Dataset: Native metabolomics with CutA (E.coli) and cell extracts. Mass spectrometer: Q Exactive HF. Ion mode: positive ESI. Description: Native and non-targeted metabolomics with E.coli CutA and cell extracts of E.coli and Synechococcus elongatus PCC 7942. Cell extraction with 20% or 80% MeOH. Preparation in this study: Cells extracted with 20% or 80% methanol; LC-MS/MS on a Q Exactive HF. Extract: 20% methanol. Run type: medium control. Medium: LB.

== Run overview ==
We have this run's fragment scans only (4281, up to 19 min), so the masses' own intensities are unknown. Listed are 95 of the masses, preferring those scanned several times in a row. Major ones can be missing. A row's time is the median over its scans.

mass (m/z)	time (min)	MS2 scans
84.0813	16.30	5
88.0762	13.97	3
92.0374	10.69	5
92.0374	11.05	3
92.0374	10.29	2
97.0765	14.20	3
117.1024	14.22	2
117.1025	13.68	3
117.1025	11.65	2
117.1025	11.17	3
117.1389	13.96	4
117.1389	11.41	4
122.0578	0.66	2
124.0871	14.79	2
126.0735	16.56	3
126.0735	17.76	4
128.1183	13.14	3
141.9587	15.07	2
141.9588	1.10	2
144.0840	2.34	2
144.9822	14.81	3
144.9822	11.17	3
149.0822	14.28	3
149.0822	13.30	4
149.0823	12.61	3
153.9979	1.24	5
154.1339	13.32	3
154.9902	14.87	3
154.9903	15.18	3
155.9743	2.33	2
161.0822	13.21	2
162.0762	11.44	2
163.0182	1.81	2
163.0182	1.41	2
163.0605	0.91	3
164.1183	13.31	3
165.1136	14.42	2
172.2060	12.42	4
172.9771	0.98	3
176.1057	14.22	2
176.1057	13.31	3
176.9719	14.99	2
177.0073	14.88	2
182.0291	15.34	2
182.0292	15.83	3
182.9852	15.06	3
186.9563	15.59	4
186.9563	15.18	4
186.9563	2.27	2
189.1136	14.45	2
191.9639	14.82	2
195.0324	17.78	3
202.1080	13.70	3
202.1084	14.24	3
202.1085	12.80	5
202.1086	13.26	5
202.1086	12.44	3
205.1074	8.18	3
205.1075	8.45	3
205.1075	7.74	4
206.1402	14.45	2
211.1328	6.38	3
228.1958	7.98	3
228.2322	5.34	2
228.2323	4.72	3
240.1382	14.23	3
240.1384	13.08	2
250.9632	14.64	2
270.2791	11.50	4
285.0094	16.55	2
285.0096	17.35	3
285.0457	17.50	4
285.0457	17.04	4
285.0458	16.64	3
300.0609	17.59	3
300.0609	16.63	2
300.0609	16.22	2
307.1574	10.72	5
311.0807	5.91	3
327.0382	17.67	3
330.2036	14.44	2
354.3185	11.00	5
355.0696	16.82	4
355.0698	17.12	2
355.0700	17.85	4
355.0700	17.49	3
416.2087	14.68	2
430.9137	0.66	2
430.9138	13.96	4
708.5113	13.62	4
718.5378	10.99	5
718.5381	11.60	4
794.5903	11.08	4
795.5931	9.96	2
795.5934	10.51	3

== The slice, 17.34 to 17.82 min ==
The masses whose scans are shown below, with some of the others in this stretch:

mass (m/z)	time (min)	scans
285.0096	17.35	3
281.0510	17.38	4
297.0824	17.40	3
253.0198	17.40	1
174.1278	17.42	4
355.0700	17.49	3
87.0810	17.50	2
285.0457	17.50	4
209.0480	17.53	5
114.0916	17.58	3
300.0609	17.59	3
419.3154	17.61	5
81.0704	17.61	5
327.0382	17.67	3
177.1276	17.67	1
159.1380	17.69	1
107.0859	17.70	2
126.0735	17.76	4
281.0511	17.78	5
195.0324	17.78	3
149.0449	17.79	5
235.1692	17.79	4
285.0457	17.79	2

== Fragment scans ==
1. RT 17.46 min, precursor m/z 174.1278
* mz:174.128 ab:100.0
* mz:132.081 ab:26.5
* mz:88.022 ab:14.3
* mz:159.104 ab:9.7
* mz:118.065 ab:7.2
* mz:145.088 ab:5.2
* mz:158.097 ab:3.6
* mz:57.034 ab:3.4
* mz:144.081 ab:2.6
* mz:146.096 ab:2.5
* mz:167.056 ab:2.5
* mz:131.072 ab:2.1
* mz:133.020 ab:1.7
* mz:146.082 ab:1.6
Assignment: [M+H]+ of C12H15N, probably 2,2,4-Trimethyl-1,2-dihydroquinoline, CC1=CC(C)(C)Nc2ccccc21. Estimated probability 0.82.
Candidates for C12H15N [M+H]+, with the chance of each: 2,2,4-Trimethyl-1,2-dihydroquinoline, CC1=CC(C)(C)Nc2ccccc21 (0.82); none of these (0.18)
Fragment ions: 118.065 C8H8N+; 132.081 C9H10N+; 144.081 C10H10N+; 145.088 C10H11N+•; 146.096 C10H12N+; 158.097 C11H12N+; 159.104 C11H13N+•; 174.128 precursor

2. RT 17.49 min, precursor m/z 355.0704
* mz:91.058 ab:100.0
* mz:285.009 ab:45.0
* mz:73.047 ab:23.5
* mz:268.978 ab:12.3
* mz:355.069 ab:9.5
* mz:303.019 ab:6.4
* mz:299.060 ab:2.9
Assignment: Reads as siloxane background ion. Estimated probability 0.95.

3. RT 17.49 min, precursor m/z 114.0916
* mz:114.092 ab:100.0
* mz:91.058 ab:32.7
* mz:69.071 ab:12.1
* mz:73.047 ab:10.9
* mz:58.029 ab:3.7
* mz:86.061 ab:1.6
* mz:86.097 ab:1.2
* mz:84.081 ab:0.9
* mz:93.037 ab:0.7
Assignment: Likely formula C6H11NO ([M+H]+, ion C6H12NO+).

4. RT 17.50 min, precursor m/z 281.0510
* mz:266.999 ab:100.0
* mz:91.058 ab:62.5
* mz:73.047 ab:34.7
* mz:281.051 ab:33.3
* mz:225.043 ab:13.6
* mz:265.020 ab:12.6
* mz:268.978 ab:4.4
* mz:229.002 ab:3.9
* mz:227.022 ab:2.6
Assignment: Reads as siloxane background ion. Estimated probability 0.95.

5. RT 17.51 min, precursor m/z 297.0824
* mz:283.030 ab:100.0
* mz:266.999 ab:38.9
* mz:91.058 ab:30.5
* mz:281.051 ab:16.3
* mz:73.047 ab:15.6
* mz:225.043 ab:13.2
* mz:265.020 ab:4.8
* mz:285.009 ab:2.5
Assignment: Reads as iron adduct ion (FeC10H25O4S+). Estimated probability 0.68.

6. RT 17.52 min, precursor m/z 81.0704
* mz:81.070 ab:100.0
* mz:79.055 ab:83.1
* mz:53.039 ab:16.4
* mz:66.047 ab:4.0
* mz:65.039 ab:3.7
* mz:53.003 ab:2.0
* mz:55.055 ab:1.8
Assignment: Mass differences fit C2H4 to 53.039. By mass alone: 79.055 C6H7+.

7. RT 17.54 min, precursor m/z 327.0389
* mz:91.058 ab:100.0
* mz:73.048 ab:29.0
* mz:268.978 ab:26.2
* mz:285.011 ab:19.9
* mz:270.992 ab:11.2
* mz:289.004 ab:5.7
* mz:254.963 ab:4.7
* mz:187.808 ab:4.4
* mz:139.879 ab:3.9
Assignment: Formula candidates: C11H11N4O6S+ 0.11.

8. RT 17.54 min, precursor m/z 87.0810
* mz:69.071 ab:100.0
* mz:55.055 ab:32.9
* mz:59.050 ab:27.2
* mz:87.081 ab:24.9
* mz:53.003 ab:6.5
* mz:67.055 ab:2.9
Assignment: Likely formula C5H10O ([M+H]+, ion C5H11O+). Estimated probability 0.88.
Candidates for C5H10O [M+H]+, with the chance of each: Pentanal, CCCCC=O (0.20); Cyclopentanol, OC1CCCC1 (0.06); 1-Penten-3-ol, C=CC(O)CC (0.05); Tetrahydropyran, C1CCOCC1 (0.05); none of these (0.64)
Fragment ions: 55.055 C4H7+; 59.050 C3H7O+; 69.071 C5H9+; 87.081 precursor

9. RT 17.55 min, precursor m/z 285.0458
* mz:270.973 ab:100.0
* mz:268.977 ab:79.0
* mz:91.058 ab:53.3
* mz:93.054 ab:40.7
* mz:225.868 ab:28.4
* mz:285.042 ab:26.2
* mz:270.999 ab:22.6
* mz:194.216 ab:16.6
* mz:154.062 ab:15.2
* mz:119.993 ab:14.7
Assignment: Reads as inorganic or metal-containing ion. Estimated probability 0.80.

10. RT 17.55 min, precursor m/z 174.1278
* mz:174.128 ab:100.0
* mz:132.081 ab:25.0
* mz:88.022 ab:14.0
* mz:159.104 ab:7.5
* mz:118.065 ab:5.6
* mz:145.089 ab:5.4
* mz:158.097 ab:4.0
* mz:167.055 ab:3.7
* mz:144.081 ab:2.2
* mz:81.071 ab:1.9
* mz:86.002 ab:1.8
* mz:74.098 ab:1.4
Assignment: [M+H]+ of C12H15N, probably 2,2,4-Trimethyl-1,2-dihydroquinoline, CC1=CC(C)(C)Nc2ccccc21. Estimated probability 0.83.
Candidates for C12H15N [M+H]+, with the chance of each: 2,2,4-Trimethyl-1,2-dihydroquinoline, CC1=CC(C)(C)Nc2ccccc21 (0.83); none of these (0.17)
Fragment ions: 81.071 C6H9+; 118.065 C8H8N+; 132.081 C9H10N+; 144.081 C10H10N+; 145.089 C10H11N+•; 158.097 C11H12N+; 159.104 C11H13N+•; 174.128 precursor

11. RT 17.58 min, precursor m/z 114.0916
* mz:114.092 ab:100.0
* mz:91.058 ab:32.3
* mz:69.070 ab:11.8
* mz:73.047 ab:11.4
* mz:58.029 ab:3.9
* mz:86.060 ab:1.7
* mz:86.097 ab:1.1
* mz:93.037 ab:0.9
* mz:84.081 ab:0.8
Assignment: Likely formula C6H11NO ([M+H]+, ion C6H12NO+).

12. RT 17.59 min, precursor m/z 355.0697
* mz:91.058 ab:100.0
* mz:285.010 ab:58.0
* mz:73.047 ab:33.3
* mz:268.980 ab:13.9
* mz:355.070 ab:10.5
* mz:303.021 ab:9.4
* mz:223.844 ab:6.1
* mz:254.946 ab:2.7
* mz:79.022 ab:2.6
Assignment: Reads as siloxane background ion. Estimated probability 0.95.

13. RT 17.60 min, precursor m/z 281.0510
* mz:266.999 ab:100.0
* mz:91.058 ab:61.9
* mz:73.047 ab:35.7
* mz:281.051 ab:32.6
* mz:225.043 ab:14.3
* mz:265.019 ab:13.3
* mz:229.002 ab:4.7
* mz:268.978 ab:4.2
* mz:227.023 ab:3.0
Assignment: Reads as siloxane background ion. Estimated probability 0.95.

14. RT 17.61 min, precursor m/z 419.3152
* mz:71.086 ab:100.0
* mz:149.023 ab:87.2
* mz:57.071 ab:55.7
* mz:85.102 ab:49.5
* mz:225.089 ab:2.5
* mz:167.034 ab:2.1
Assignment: By mass alone: 149.023 C8H5O3+, 85.102 C6H13+, 71.086 C5H11+.

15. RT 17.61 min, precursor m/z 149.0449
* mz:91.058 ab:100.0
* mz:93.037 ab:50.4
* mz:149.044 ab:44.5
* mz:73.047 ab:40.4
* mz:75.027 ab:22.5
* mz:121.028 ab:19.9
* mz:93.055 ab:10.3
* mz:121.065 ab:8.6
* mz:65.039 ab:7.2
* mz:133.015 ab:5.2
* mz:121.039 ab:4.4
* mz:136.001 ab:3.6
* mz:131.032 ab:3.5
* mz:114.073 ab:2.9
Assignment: By mass alone: 93.055 C3H9O3+.

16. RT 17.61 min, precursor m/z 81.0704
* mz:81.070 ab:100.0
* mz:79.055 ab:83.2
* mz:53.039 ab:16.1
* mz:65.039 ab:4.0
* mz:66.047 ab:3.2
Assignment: Mass differences fit C2H4 to 53.039. By mass alone: 79.055 C6H7+.

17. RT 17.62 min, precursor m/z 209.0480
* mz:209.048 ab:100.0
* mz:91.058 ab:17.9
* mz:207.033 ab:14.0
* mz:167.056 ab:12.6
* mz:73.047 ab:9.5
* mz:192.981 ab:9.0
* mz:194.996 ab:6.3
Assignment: Reads as siloxane background ion. Estimated probability 0.95.

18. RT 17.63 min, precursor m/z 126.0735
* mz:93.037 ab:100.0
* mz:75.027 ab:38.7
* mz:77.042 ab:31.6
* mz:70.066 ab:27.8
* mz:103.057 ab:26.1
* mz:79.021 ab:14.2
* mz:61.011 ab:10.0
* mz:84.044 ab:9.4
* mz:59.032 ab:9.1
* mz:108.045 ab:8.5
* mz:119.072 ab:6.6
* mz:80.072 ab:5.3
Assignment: Unknown.

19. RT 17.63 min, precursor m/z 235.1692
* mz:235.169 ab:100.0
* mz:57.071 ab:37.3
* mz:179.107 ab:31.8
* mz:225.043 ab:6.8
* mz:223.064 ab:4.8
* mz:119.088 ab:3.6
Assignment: Tentatively 3,5-Ditert-butyl-4-hydroxybenzaldehyde, CC(C)(C)c1cc(C=O)cc(C(C)(C)C)c1O or a related isomer (C15H22O2, [M+H]+). Estimated probability 0.52.
Candidates for C15H22O2 [M+H]+, with the chance of each: 3,5-Ditert-butyl-4-hydroxybenzaldehyde, CC(C)(C)c1cc(C=O)cc(C(C)(C)C)c1O (0.41); 3,5-Di-tert-butylsalicylaldehyde, CC(C)(C)c1cc(C=O)c(O)c(C(C)(C)C)c1 (0.10); 2-methylpropyl 4-tert-butylbenzoate, CC(C)COC(=O)c1ccc(C(C)(C)C)cc1 (0.03); none of these (0.46)
Fragment ions: 57.071 C4H9+; 179.107 C11H15O2+; 235.169 precursor

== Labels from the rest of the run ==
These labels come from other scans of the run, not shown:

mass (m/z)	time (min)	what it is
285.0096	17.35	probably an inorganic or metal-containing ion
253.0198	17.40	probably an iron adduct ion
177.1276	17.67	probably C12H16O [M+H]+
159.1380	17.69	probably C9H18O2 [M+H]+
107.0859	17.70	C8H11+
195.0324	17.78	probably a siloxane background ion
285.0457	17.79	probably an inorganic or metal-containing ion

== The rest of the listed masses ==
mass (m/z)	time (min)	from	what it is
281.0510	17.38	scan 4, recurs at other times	probably a siloxane background ion (perhaps background, or a peak's tail)
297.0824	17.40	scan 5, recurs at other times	probably an iron adduct ion (perhaps background, or a peak's tail)
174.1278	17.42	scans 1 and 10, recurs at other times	likely 2,2,4-Trimethyl-1,2-dihydroquinoline, C12H15N [M+H]+, usually a lab contaminant (perhaps background, or a peak's tail)
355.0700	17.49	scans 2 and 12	probably a siloxane background ion
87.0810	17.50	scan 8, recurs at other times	probably C5H10O [M+H]+ (perhaps background, or a peak's tail)
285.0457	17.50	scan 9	probably an inorganic or metal-containing ion
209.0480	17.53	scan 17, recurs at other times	probably a siloxane background ion (perhaps background, or a peak's tail)
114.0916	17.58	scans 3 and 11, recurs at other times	probably C6H11NO [M+H]+ (perhaps background, or a peak's tail)
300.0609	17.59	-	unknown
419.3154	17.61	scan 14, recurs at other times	unknown (perhaps background, or a peak's tail)
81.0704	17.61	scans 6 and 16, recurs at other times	unknown (perhaps background, or a peak's tail)
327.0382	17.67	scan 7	unknown
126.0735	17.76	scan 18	unknown
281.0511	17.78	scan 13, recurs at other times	probably a siloxane background ion (perhaps background, or a peak's tail)
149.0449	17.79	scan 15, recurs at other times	unknown (perhaps background, or a peak's tail)
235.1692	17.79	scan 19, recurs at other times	tentatively 3,5-Ditert-butyl-4-hydroxybenzaldehyde or an isomer, C15H22O2 [M+H]+, usually a lab contaminant (perhaps background, or a peak's tail)